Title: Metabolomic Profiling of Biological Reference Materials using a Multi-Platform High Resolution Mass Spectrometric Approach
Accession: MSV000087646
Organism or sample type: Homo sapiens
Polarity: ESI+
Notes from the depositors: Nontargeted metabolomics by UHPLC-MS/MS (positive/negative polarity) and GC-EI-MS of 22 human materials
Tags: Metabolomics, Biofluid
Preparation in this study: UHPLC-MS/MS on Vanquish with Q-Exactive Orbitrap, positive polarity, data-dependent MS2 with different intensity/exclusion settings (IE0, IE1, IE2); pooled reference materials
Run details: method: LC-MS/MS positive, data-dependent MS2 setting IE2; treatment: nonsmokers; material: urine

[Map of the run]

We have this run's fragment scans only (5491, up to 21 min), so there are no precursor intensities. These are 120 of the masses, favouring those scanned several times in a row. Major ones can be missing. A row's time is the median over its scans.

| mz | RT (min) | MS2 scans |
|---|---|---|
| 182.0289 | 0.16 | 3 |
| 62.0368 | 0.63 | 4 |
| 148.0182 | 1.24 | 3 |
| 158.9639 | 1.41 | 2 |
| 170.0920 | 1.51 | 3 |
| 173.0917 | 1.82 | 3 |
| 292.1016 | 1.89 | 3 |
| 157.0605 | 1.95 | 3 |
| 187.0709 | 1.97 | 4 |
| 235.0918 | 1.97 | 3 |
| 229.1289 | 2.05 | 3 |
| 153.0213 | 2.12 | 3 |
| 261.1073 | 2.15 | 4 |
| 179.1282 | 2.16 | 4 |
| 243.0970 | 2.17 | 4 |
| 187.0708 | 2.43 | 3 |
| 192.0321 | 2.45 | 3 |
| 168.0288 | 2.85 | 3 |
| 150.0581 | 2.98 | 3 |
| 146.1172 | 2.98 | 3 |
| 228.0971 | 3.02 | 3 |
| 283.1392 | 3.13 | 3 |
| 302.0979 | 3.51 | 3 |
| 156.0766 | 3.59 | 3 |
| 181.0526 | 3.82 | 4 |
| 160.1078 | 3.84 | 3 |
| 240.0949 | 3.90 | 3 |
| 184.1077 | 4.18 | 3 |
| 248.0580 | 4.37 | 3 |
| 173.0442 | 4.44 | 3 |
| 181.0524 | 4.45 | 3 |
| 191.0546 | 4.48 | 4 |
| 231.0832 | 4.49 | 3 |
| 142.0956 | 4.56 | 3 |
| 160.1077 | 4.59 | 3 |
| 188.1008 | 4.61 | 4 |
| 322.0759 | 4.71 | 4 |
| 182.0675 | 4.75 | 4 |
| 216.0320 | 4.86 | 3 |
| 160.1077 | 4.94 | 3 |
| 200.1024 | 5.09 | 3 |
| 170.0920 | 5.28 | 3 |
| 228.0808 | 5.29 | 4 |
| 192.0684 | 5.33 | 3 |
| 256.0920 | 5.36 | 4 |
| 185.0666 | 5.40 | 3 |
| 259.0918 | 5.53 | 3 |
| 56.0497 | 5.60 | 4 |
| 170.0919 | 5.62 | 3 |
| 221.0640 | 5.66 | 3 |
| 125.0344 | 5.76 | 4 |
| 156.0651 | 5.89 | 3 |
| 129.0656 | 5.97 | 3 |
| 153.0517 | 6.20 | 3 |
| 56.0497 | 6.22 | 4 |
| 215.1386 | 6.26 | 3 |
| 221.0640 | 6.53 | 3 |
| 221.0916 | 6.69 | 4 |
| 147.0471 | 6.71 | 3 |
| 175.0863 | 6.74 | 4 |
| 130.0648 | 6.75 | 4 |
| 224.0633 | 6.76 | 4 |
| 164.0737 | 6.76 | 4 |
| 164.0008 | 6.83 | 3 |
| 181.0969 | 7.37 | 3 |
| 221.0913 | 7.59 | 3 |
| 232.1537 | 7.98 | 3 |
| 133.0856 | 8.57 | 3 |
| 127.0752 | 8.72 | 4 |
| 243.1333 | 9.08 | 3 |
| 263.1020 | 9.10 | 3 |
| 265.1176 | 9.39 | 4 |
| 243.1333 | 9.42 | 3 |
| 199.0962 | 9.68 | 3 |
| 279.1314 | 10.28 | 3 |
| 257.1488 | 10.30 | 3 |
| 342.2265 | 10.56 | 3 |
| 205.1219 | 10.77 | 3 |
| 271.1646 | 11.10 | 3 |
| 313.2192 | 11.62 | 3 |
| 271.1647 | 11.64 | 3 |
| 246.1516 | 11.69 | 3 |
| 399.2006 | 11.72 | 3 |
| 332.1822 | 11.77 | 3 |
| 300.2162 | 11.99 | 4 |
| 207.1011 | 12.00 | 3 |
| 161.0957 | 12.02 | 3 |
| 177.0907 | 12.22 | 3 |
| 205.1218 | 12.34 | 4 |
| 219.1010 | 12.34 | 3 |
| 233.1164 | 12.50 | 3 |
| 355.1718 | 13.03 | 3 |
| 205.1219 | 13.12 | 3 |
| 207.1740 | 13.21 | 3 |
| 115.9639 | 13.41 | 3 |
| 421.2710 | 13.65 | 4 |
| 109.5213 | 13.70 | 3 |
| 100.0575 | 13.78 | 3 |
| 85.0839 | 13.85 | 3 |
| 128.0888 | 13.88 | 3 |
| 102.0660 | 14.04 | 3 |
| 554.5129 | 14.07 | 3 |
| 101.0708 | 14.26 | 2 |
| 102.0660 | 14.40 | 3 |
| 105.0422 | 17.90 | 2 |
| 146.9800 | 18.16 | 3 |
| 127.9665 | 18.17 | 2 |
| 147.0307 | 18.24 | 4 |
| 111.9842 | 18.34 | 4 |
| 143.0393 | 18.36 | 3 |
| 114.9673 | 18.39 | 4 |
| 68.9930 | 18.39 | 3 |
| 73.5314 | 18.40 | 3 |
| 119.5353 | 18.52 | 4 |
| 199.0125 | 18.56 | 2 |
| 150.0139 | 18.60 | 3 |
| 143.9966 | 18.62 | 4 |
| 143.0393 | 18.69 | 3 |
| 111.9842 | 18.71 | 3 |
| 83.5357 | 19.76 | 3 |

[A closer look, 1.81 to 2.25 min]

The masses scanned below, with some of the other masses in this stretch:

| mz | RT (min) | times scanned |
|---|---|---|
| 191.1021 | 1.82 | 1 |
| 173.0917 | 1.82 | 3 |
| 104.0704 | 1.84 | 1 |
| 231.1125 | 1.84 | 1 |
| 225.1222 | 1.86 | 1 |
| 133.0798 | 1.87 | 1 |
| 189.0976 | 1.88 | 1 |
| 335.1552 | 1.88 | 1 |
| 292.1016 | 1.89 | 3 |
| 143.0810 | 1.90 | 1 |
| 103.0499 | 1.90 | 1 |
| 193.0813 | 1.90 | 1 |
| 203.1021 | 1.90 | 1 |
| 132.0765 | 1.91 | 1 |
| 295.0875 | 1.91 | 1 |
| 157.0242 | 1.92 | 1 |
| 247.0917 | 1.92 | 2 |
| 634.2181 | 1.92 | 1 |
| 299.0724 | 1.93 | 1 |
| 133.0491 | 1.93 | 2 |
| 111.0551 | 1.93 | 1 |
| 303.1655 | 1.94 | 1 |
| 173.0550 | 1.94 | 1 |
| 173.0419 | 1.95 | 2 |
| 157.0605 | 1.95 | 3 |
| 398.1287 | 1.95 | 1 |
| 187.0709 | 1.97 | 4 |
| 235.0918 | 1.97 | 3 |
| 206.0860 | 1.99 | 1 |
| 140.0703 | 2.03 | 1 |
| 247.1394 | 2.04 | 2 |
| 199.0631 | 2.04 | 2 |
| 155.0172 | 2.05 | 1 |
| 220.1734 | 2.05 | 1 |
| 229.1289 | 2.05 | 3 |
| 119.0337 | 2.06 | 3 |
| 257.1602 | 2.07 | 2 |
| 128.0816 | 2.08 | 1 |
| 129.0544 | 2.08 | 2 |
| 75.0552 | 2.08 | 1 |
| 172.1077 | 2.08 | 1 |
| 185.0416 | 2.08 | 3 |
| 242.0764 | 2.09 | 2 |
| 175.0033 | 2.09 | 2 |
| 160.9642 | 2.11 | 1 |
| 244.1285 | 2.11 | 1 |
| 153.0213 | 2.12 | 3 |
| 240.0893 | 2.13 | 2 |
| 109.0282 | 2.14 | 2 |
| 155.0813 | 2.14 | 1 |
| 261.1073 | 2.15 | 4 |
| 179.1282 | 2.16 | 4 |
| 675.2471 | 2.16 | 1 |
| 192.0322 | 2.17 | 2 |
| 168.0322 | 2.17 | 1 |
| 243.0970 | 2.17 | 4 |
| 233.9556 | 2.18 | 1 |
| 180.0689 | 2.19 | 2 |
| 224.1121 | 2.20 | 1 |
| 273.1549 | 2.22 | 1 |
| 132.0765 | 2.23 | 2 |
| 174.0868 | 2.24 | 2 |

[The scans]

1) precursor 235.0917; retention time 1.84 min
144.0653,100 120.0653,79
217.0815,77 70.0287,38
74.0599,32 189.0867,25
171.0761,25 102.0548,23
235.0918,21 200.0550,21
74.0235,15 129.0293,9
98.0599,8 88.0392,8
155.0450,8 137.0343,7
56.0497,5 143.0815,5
[M+H]+ of C8H14N2O6; a weak lead is beta-aspartyl-threonine, CC(O)C(NC(=O)CC(N)C(=O)O)C(=O)O or something close to it.
Ranked candidates for C8H14N2O6 [M+H]+:
- beta-aspartyl-threonine, CC(O)C(NC(=O)CC(N)C(=O)O)C(=O)O 38%
- aspartylthreonine, CC(O)C(NC(=O)C(N)CC(=O)O)C(=O)O 9%
- not listed 53%
Peak formulas, by exact mass:
- 56.0497: C3H6N+ (C5H9NO6 lost)
- 70.0287: C3H4NO+ (C5H11NO5 lost)
- 74.0235: C2H4NO2+ (C6H11NO4 lost)
- 74.0599: C3H8NO+ (C5H7NO5 lost)
- 88.0392: C3H6NO2+ (C5H9NO4 lost)
- 98.0599: C5H8NO+ (C3H7NO5 lost)
- 102.0548: C4H8NO2+ (C4H7NO4 lost)
- 120.0653: C4H10NO3+ (C4H5NO3 lost)
- 129.0293: C4H5N2O3+ (C4H10O3 lost)
- 137.0343: C6H5N2O2+
- 143.0815: C6H11N2O2+ (C2H4O4 lost)
- 144.0653: C6H10NO3+ (C2H5NO3 lost)
- 155.0450: C6H7N2O3+
- 171.0761: C7H11N2O3+ (CH2O2 + H2O lost)
- 189.0867: C7H13N2O4+ (CH2O2 lost)
- 200.0550: C8H10NO5+ (H2O + NH3 lost)
- 217.0815: C8H13N2O5+ (H2O lost)
- 235.0918: C8H15N2O6+ precursor

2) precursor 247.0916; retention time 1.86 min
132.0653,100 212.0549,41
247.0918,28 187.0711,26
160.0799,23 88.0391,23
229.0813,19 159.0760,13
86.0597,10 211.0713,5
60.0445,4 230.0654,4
[M+H]+ of C9H14N2O6; a weak lead is NC(CC(=O)O)C(=O)N1CC(O)CC1C(=O)O or something close to it. Class: Carboxylic acids and derivatives.
Peak formulas, by exact mass:
- 60.0445: C2H6NO+ (C7H9NO5 lost)
- 86.0597: C4H8NO+ (C5H7NO5 lost)
- 88.0391: C3H6NO2+ (C6H9NO4 lost)
- 132.0653: C5H10NO3+ (C4H5NO3 lost)
- 159.0760: C6H11N2O3+ (C3H4O3 lost)
- 187.0711: C7H11N2O4+ (C2H4O2 lost)
- 211.0713: C9H11N2O4+ (2 H2O lost)
- 212.0549: C9H10NO5+ (H2O + NH3 lost)
- 229.0813: C9H13N2O5+ (H2O lost)
- 247.0918: C9H15N2O6+ precursor

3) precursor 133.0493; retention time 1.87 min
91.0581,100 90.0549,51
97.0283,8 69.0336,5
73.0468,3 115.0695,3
Ion formula probably C5H9O4+. Much of the strong signal is not assigned to this ion.

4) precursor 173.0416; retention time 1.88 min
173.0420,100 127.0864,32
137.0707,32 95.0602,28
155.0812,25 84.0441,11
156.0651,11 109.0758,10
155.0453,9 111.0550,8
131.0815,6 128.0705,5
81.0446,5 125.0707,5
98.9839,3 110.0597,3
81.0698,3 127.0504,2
Ion formula probably C5H10NaO5+. This ion alone may not settle the call.

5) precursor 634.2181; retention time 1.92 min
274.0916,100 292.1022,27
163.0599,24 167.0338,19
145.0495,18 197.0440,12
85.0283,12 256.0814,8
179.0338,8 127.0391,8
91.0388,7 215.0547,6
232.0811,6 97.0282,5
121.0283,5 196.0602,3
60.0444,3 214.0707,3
C23H40NO19+; most likely C23H39NO19 as [M+H]+. No structure assigned.
Peak formulas, by exact mass:
- 85.0283: C4H5O2+
- 91.0388: C3H7O3+
- 97.0282: C5H5O2+
- 121.0283: C7H5O2+
- 127.0391: C6H7O3+
- 145.0495: C6H9O4+
- 163.0599: C6H11O5+
- 167.0338: C8H7O4+
- 179.0338: C9H7O4+
- 197.0440: C9H9O5+
- 215.0547: C9H11O6+
- 232.0811: C9H14NO6+
- 256.0814: C11H14NO6+
- 274.0916: C11H16NO7+
- 292.1022: C11H18NO8+

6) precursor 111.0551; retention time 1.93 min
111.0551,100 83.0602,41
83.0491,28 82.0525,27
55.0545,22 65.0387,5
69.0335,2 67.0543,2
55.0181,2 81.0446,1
Ion formula C5H7N2O+; adduct and structure open. Class: Azoles. May be an in-source fragment.
Peak formulas, by exact mass:
- 55.0181: C3H3O+ (C2H4N2 lost)
- 55.0545: C4H7+ (CN2O lost)
- 69.0335: C4H5O+ (CH2N2 lost)
- 83.0602: C4H7N2+ (CO lost)
- 111.0551: C5H7N2O+ precursor

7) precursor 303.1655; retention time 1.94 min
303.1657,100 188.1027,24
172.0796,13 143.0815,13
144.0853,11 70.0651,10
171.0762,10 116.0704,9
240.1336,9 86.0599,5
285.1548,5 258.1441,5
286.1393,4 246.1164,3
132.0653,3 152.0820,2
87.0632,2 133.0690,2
C12H23N4O5+; most likely C12H22N4O5 as [M+H]+. No structure assigned.
Ranked candidates for C12H22N4O5 [M+H]+:
- NC(CCCN=C1NC(=O)C(CCC(O)CO)N1)C(=O)O (in silico) 9%
- NC(CCCN=C1NC(=O)C(CC(O)CCO)N1)C(=O)O (in silico) 4%
- not listed 87%
Peak formulas, by exact mass:
- 70.0651: C4H8N+
- 86.0599: C4H8NO+
- 116.0704: C5H10NO2+ (C7H13N3O3 lost)
- 132.0653: C5H10NO3+ (C7H13N3O2 lost)
- 143.0815: C6H11N2O2+ (C6H12N2O3 lost)
- 152.0820: C7H10N3O+ (C5H13NO4 lost)
- 171.0762: C7H11N2O3+ (C5H12N2O2 lost)
- 188.1027: C7H14N3O3+ (C5H9NO2 lost)
- 240.1336: C11H18N3O3+ (CH5NO2 lost)
- 258.1441: C11H20N3O4+ (CH3NO lost)
- 285.1548: C12H21N4O4+ (H2O lost)
- 286.1393: C12H20N3O5+ (NH3 lost)
- 303.1657: C12H23N4O5+ precursor

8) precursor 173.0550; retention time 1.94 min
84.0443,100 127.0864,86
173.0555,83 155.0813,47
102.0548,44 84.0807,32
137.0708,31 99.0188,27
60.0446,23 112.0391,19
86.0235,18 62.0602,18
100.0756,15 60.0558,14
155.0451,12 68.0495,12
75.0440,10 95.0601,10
C6H9N2O4+; most likely C6H8N2O4 as [M+H]+. No structure assigned.
Peak formulas, by exact mass:
- 60.0446: C2H6NO+ (C4H3NO3 lost)
- 68.0495: C4H6N+ (C2H3NO4 lost)
- 75.0440: C3H7O2+ (C3H2N2O2 lost)
- 84.0443: C4H6NO+ (C2H3NO3 lost)
- 86.0235: C3H4NO2+ (C3H5NO2 lost)
- 95.0601: C5H7N2+ (CH2O4 lost)
- 99.0188: C3H3N2O2+ (C3H6O2 lost)
- 102.0548: C4H8NO2+ (C2HNO2 lost)
- 112.0391: C5H6NO2+ (CH3NO2 lost)
- 155.0451: C6H7N2O3+ (H2O lost)
- 173.0555: C6H9N2O4+ precursor

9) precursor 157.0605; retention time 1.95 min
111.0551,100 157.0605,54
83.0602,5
[M+H]+ of C6H8N2O3, probably O=C(O)C(O)Cc1c[nH]cn1.
Ranked candidates for C6H8N2O3 [M+H]+:
- O=C(O)C(O)Cc1c[nH]cn1 80%
- not listed 20%
Peak formulas, by exact mass:
- 83.0602: C4H7N2+ from *Cc1c[nH]cn1
- 111.0551: C5H7N2O+ (CH2O2 lost)
- 157.0605: C6H9N2O3+ precursor

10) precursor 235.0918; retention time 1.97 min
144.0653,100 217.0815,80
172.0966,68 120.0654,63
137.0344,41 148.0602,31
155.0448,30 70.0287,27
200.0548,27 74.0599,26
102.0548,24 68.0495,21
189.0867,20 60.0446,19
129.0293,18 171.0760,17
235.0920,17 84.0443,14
C8H15N2O6+; most likely C8H14N2O6 as [M+H]+. No structure assigned.
Ranked candidates for C8H14N2O6 [M+H]+:
- beta-aspartyl-threonine, CC(O)C(NC(=O)CC(N)C(=O)O)C(=O)O 38%
- aspartylthreonine, CC(O)C(NC(=O)C(N)CC(=O)O)C(=O)O 9%
- not listed 53%
Peak formulas, by exact mass:
- 60.0446: C2H6NO+ (C6H9NO5 lost)
- 68.0495: C4H6N+ (C4H9NO6 lost)
- 70.0287: C3H4NO+ (C5H11NO5 lost)
- 74.0599: C3H8NO+ (C5H7NO5 lost)
- 84.0443: C4H6NO+ (C4H9NO5 lost)
- 102.0548: C4H8NO2+ (C4H7NO4 lost)
- 120.0654: C4H10NO3+ (C4H5NO3 lost)
- 129.0293: C4H5N2O3+ (C4H10O3 lost)
- 137.0344: C6H5N2O2+
- 144.0653: C6H10NO3+ (C2H5NO3 lost)
- 148.0602: C5H10NO4+ (C3H5NO2 lost)
- 155.0448: C6H7N2O3+
- 171.0760: C7H11N2O3+ (CH2O2 + H2O lost)
- 189.0867: C7H13N2O4+ (CH2O2 lost)
- 200.0548: C8H10NO5+ (H2O + NH3 lost)
- 217.0815: C8H13N2O5+ (H2O lost)
- 235.0920: C8H15N2O6+ precursor

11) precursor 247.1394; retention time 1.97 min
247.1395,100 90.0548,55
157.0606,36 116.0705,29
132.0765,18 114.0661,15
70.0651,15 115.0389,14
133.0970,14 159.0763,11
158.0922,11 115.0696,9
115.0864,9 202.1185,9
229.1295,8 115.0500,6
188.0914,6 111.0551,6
C9H19N4O4+; most likely C9H18N4O4 as [M+H]+. No structure assigned. Class: Carboxylic acids and derivatives.
Peak formulas, by exact mass:
- 70.0651: C4H8N+ (C5H11N3O4 lost)
- 90.0548: C3H8NO2+ (C6H11N3O2 lost)
- 111.0551: C5H7N2O+ (C4H12N2O3 lost)
- 114.0661: C4H8N3O+ (C5H11NO3 lost)
- 115.0389: C5H7O3+ (C4H12N4O lost)
- 115.0500: C4H7N2O2+ (C5H12N2O2 lost)
- 115.0864: C5H11N2O+ (C4H8N2O3 lost)
- 116.0705: C5H10NO2+ (C4H9N3O2 lost)
- 132.0765: C4H10N3O2+ (C5H9NO2 lost)
- 133.0970: C5H13N2O2+ (C4H6N2O2 lost)
- 157.0606: C6H9N2O3+ (C3H10N2O lost)
- 158.0922: C6H12N3O2+ (C3H7NO2 lost)
- 159.0763: C6H11N2O3+ (C3H8N2O lost)
- 188.0914: C8H14NO4+ (CH5N3 lost)
- 202.1185: C8H16N3O3+ (CH3NO lost)
- 229.1295: C9H17N4O3+ (H2O lost)
- 247.1395: C9H19N4O4+ precursor

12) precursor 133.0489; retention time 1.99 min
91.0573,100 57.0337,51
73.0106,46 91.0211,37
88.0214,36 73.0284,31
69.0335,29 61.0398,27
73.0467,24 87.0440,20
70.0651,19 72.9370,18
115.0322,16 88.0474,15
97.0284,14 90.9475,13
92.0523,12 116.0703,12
Losses from the precursor: 2 H2O to 97.0284, CH2O2 to 87.0440, C2H4O2 to 73.0284, CH2O2 + H2O to 69.0335. Fragments with one fitting formula: 87.0440 C4H7O2+, 73.0284 C3H5O2+, 70.0651 C4H8N+, 69.0335 C4H5O+, 57.0337 C3H5O+. No formula scored well. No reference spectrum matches.

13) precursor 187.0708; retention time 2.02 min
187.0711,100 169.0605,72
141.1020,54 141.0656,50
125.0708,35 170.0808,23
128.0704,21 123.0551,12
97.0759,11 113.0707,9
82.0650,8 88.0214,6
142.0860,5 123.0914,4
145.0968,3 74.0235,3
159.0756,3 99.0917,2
C7H11N2O4+; most likely C7H10N2O4 as [M+H]+. No structure assigned.
Peak formulas, by exact mass:
- 74.0235: C2H4NO2+ (C5H7NO2 lost)
- 82.0650: C5H8N+ (C2H3NO4 lost)
- 97.0759: C5H9N2+ (C2H2O4 lost)
- 113.0707: C5H9N2O+ (C2H2O3 lost)
- 123.0551: C6H7N2O+ (CH2O2 + H2O lost)
- 125.0708: C6H9N2O+ (CH2O3 lost)
- 128.0704: C6H10NO2+ (CHNO2 lost)
- 141.0656: C6H9N2O2+ (CH2O2 lost)
- 169.0605: C7H9N2O3+ (H2O lost)
- 187.0711: C7H11N2O4+ precursor

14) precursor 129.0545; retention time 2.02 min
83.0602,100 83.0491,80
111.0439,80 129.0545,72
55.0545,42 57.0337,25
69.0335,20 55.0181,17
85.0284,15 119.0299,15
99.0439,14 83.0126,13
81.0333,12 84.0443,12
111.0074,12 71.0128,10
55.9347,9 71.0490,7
Ion formula C6H9O3+; adduct and structure open.
Ranked candidates for C6H10O4 [M+H-H2O]+:
- Isosorbide, OC1COC2C(O)COC12 11%
- not listed 89%
Peak formulas, by exact mass:
- 55.0181: C3H3O+ (C3H6O2 lost)
- 55.0545: C4H7+ (C2H2O3 lost)
- 57.0337: C3H5O+ (C3H4O2 lost)
- 69.0335: C4H5O+ (C2H4O2 lost)
- 71.0128: C3H3O2+ (C3H6O lost)
- 71.0490: C4H7O+ (C2H2O2 lost)
- 81.0333: C5H5O+ (CH4O2 lost)
- 83.0126: C4H3O2+ (C2H6O lost)
- 83.0491: C5H7O+ (CH2O2 lost)
- 85.0284: C4H5O2+ (C2H4O lost)
- 99.0439: C5H7O2+ (CH2O lost)
- 111.0439: C6H7O2+ (H2O lost)
- 129.0545: C6H9O3+ precursor

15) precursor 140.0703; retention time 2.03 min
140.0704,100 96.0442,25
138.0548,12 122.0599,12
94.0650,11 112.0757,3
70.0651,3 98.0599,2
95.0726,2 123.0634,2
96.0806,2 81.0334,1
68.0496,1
C7H10NO2+; most likely C7H9NO2 as [M+H]+. No structure assigned.
Ranked candidates for C7H9NO2 [M+H]+:
- deferiprone, Cc1c(O)c(=O)ccn1C 31%
- 1-methyl-1,2-dihydropyridine-3-carboxylic acid, CN1C=CC=C(C(=O)O)C1 4%
- not listed 65%
Peak formulas, by exact mass:
- 70.0651: C4H8N+ (C3H2O2 lost)
- 94.0650: C6H8N+ (CH2O2 lost)
- 96.0442: C5H6NO+ (C2H4O lost)
- 96.0806: C6H10N+ (CO2 lost)
- 98.0599: C5H8NO+ (C2H2O lost)
- 112.0757: C6H10NO+ (CO lost)
- 122.0599: C7H8NO+ (H2O lost)
- 140.0704: C7H10NO2+ precursor

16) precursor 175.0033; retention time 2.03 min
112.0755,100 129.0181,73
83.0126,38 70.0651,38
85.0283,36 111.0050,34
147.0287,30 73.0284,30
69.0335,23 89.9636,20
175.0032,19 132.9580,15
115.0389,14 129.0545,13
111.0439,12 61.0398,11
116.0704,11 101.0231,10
Fragments with one fitting formula: 101.0231 C4H5O3+. No formula scored well. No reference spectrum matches.

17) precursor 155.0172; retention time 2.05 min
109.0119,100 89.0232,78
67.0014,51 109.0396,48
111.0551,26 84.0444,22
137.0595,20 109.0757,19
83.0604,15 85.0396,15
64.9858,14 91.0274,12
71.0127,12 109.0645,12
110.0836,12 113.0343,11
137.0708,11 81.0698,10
Losses from the precursor: CH2O2 to 109.0119. Fragments with one fitting formula: 89.0232 C3H5O3+, 84.0444 C4H6NO+, 71.0127 C3H3O2+. No formula scored well. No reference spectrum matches.

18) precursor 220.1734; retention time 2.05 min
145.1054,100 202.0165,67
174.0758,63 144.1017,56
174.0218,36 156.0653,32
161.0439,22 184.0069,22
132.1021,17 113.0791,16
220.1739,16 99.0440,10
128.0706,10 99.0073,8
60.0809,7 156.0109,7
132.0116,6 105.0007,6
Ion formula probably C10H23N2O3+. The selected precursor is its M+1 isotope peak.

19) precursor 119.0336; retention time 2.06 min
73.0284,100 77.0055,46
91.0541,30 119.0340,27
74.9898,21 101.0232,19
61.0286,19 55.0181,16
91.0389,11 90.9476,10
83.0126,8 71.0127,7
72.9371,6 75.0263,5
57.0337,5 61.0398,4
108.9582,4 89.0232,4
C4H7O4+; most likely C4H6O4 as [M+H]+. No structure assigned.
Peak formulas, by exact mass:
- 55.0181: C3H3O+ (CH2O2 + H2O lost)
- 57.0337: C3H5O+ (CH2O3 lost)
- 61.0286: C2H5O2+ (C2H2O2 lost)
- 71.0127: C3H3O2+ (CH4O2 lost)
- 73.0284: C3H5O2+ (CH2O2 lost)
- 83.0126: C4H3O2+ (2 H2O lost)
- 91.0389: C3H7O3+ (CO lost)
- 101.0232: C4H5O3+ (H2O lost)
- 119.0340: C4H7O4+ precursor

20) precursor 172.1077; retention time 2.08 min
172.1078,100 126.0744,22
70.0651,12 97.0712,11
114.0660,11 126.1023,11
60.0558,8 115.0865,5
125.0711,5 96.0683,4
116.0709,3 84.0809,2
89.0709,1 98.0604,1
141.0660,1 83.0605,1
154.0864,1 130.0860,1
Ion formula C7H14N3O2+; adduct and structure open.
Peak formulas, by exact mass:
- 70.0651: C4H8N+ (C3H6N2O2 lost)
- 83.0605: C4H7N2+ (C3H7NO2 lost)
- 84.0809: C5H10N+ (C2H4N2O2 lost)
- 89.0709: C3H9N2O+ (C4H5NO lost)
- 98.0604: C5H8NO+ (C2H6N2O lost)
- 114.0660: C4H8N3O+ (C3H6O lost)
- 115.0865: C5H11N2O+ (C2H3NO lost)
- 125.0711: C6H9N2O+ (CH5NO lost)
- 126.1023: C6H12N3+ (CH2O2 lost)
- 130.0860: C6H12NO2+ (CH2N2 lost)
- 141.0660: C6H9N2O2+ (CH5N lost)
- 172.1078: C7H14N3O2+ precursor

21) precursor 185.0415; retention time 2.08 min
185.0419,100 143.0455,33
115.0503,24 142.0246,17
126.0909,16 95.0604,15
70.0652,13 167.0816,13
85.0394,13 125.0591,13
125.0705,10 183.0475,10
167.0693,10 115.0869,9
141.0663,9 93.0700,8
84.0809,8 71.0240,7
Fragments with one fitting formula: 115.0503 C4H7N2O2+. No formula scored well. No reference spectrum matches.

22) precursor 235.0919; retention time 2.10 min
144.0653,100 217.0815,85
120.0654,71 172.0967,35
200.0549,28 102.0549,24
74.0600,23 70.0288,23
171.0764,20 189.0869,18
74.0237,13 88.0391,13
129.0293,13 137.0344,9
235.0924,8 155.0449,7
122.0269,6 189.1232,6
[M+H]+ of C8H14N2O6; a weak lead is beta-aspartyl-threonine, CC(O)C(NC(=O)CC(N)C(=O)O)C(=O)O or something close to it.
Ranked candidates for C8H14N2O6 [M+H]+:
- beta-aspartyl-threonine, CC(O)C(NC(=O)CC(N)C(=O)O)C(=O)O 38%
- aspartylthreonine, CC(O)C(NC(=O)C(N)CC(=O)O)C(=O)O 9%
- not listed 53%
Peak formulas, by exact mass:
- 70.0288: C3H4NO+ (C5H11NO5 lost)
- 74.0237: C2H4NO2+ (C6H11NO4 lost)
- 74.0600: C3H8NO+ (C5H7NO5 lost)
- 88.0391: C3H6NO2+ (C5H9NO4 lost)
- 102.0549: C4H8NO2+ (C4H7NO4 lost)
- 120.0654: C4H10NO3+ (C4H5NO3 lost)
- 129.0293: C4H5N2O3+ (C4H10O3 lost)
- 137.0344: C6H5N2O2+
- 144.0653: C6H10NO3+ (C2H5NO3 lost)
- 155.0449: C6H7N2O3+
- 171.0764: C7H11N2O3+ (CH2O2 + H2O lost)
- 189.0869: C7H13N2O4+ (CH2O2 lost)
- 200.0549: C8H10NO5+ (H2O + NH3 lost)
- 217.0815: C8H13N2O5+ (H2O lost)
- 235.0924: C8H15N2O6+ precursor

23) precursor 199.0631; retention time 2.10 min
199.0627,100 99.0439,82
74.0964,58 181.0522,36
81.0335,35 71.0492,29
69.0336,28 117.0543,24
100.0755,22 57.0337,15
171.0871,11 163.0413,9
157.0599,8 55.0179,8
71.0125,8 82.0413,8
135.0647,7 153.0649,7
Ion formula probably C6H15O5S+.
Ranked candidates for C6H14O5S [M+H]+:
- 5-methylsulfanyloxypentane-1,2,3,4-tetrol, CSOCC(O)C(O)C(O)CO 19%
- CS(=O)CC(O)C(O)C(O)CO (in silico) 11%
- not listed 70%
Peak formulas, by exact mass:
- 55.0179: C3H3O+
- 57.0337: C3H5O+
- 69.0336: C4H5O+
- 71.0125: C3H3O2+
- 71.0492: C4H7O+
- 81.0335: C5H5O+
- 99.0439: C5H7O2+
- 117.0543: C5H9O3+
- 135.0647: C5H11O4+ (CH4OS lost)
- 163.0413: C6H11O3S+ (2 H2O lost)
- 181.0522: C6H13O4S+ (H2O lost)
- 199.0627: C6H15O5S+ precursor

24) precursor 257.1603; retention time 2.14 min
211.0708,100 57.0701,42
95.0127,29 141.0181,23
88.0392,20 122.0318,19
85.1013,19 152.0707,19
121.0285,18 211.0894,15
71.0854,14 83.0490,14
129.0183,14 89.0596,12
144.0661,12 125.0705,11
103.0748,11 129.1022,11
C11H21N4O3+; most likely C11H20N4O3 as [M+H]+. No structure assigned. Class: Carboxylic acids and derivatives. This scan alone may not settle the call.
Peak formulas, by exact mass:
- 57.0701: C4H9+
- 71.0854: C5H11+ (C6H10N4O3 lost)
- 83.0490: C5H7O+ (C6H14N4O2 lost)
- 85.1013: C6H13+ (C5H8N4O3 lost)
- 88.0392: C3H6NO2+ (C8H15N3O lost)
- 95.0127: C5H3O2+ (C6H18N4O lost)
- 103.0748: C5H11O2+ (C6H10N4O lost)
- 121.0285: C7H5O2+
- 125.0705: C6H9N2O+ (C5H12N2O2 lost)
- 129.1022: C6H13N2O+ (C5H8N2O2 lost)
- 144.0661: C6H10NO3+ (C5H11N3 lost)
- 152.0707: C8H10NO2+ (C3H11N3O lost)

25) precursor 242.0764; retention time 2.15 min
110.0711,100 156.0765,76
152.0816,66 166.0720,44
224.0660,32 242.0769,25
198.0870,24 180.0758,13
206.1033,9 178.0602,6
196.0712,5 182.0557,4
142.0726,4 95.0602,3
C9H12N3O5+; most likely C9H11N3O5 as [M+H]+. No structure assigned.
Ranked candidates for C9H11N3O5 [M+H]+:
- O=C(O)CC(=O)NC(Cc1cnc[nH]1)C(=O)O (in silico) 22%
- not listed 78%
Peak formulas, by exact mass:
- 110.0711: C5H8N3+ (C4H4O5 lost)
- 152.0816: C7H10N3O+ (C2H2O4 lost)
- 156.0765: C6H10N3O2+ (C3H2O3 lost)
- 178.0602: C8H8N3O2+ (CH2O2 + H2O lost)
- 180.0758: C8H10N3O2+ (CH2O3 lost)
- 182.0557: C7H8N3O3+ (C2H4O2 lost)
- 196.0712: C8H10N3O3+ (CH2O2 lost)
- 198.0870: C8H12N3O3+ (CO2 lost)
- 224.0660: C9H10N3O4+ (H2O lost)
- 242.0769: C9H12N3O5+ precursor

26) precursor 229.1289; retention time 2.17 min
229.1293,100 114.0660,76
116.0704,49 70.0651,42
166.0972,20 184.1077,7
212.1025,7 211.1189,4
Comes out with scan 11, and the two masses fit one molecule, C9H18N4O4, as [M+H]+ there and [M+H-H2O]+ here. From this scan alone: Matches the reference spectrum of N(delta)-(5-Methyl-4-oxo-2-imidazolin-2-yl)ornithine. Formula C9H16N4O3, ion [M+H]+, structure O=C(O)C(N)CCCNC1=NC(C)C(=O)N1. Could also be Cc1[nH]c(NCCCC(N)C(=O)O)nc1O.
Peak formulas, by exact mass:
- 70.0651: C4H8N+ (C5H9N3O3 lost)
- 114.0660: C4H8N3O+ (C5H9NO2 lost)
- 116.0704: C5H10NO2+ (C4H7N3O lost)
- 166.0972: C8H12N3O+ (CH5NO2 lost)
- 184.1077: C8H14N3O2+ (CH3NO lost)
- 211.1189: C9H15N4O2+ (H2O lost)
- 212.1025: C9H14N3O3+ (NH3 lost)
- 229.1293: C9H17N4O3+ precursor

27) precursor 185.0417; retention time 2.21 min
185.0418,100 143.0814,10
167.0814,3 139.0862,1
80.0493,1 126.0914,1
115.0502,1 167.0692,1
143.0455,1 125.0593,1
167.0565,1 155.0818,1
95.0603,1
Ion formula probably C6H10NaO5+. This scan alone may not settle the call.

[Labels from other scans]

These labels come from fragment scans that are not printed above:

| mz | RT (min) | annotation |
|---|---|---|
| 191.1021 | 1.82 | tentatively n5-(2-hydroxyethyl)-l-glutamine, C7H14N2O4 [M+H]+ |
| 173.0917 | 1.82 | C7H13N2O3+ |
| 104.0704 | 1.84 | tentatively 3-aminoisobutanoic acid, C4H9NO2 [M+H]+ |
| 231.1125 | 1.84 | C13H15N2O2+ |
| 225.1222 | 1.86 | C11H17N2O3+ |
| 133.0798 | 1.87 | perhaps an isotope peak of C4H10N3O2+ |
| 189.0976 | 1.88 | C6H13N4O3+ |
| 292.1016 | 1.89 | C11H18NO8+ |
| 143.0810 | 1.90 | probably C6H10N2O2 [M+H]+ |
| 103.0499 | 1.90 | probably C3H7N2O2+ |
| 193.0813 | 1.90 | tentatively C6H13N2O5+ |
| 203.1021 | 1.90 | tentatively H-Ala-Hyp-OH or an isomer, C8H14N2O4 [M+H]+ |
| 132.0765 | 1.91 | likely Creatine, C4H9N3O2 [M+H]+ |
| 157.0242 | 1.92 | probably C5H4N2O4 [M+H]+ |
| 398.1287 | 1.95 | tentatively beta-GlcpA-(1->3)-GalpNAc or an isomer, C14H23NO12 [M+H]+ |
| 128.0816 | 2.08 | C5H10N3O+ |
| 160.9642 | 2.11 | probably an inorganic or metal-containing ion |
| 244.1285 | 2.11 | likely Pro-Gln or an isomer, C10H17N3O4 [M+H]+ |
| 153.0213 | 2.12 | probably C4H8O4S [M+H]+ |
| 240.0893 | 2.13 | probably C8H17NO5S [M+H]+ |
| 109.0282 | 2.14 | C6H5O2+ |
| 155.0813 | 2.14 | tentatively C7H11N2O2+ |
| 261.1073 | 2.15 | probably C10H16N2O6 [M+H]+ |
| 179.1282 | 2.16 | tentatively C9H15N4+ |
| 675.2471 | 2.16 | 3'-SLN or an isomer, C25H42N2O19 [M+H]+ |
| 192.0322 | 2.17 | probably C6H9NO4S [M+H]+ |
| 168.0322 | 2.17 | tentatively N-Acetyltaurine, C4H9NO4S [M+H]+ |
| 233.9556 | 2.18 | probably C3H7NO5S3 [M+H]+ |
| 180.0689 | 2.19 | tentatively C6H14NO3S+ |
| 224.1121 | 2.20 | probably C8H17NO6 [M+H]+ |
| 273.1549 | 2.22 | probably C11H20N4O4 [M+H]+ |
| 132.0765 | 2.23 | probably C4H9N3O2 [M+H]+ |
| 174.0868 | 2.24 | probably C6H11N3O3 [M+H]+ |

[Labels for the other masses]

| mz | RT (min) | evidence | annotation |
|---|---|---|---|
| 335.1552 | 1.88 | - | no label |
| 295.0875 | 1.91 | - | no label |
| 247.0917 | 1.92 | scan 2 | tentatively NC(CC(=O)O)C(=O)N1CC(O)CC1C(=O)O or an isomer, C9H14N2O6 [M+H]+ |
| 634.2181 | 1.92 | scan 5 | probably C23H39NO19 [M+H]+ |
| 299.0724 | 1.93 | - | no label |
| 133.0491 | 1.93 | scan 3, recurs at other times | tentatively C5H9O4+ (the spectrum may be mixed) (perhaps background, or a peak's tail) |
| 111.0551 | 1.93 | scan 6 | C5H7N2O+ |
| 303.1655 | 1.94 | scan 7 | probably C12H22N4O5 [M+H]+ |
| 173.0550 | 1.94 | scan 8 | probably C6H8N2O4 [M+H]+ |
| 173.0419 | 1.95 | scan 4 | tentatively C5H10NaO5+ |
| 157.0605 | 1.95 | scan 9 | likely O=C(O)C(O)Cc1c[nH]cn1, C6H8N2O3 [M+H]+ |
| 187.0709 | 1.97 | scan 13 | probably C7H10N2O4 [M+H]+ |
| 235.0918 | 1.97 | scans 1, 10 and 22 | tentatively beta-aspartyl-threonine or an isomer, C8H14N2O6 [M+H]+ |
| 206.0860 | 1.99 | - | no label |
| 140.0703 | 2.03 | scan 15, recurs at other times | probably C7H9NO2 [M+H]+ (perhaps background, or a peak's tail) |
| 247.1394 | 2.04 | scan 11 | probably C9H18N4O4 [M+H]+ |
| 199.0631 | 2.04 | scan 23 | tentatively C6H15O5S+ |
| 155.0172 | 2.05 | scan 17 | no label |
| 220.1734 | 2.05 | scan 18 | perhaps an isotope peak of C10H23N2O3+ |
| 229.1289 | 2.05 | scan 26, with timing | putatively N(delta)-(5-Methyl-4-oxo-2-imidazolin-2-yl)ornithine or an isomer, C9H16N4O3 [M+H]+, though it may just be [M+H-H2O]+ of the molecule that gives 247.1394 (C9H18N4O4) |
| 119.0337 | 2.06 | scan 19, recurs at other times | probably C4H6O4 [M+H]+ (perhaps background, or a peak's tail) |
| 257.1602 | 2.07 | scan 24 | probably C11H20N4O3 [M+H]+ |
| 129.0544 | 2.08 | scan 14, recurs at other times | C6H9O3+ (perhaps background, or a peak's tail) |
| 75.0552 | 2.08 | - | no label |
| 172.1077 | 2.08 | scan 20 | C7H14N3O2+ |
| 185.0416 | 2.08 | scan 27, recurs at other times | tentatively C6H10NaO5+ (perhaps background, or a peak's tail) |
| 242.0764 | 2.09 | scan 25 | probably C9H11N3O5 [M+H]+ |
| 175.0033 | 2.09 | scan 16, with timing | probably [M+Na]+ of the molecule that gives 153.0213 (C4H8O4S) |
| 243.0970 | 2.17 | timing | probably [M+H-H2O]+ of the molecule that gives 261.1073 (C10H16N2O6) |

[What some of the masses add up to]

- At 2.12 min, 2 masses probably come from one molecule, C4H8O4S: 153.0213 [M+H]+ and 175.0033 [M+Na]+.
- At 2.15 min, 2 masses probably come from one molecule, C10H16N2O6: 261.1073 [M+H]+ and 243.0970 [M+H-H2O]+.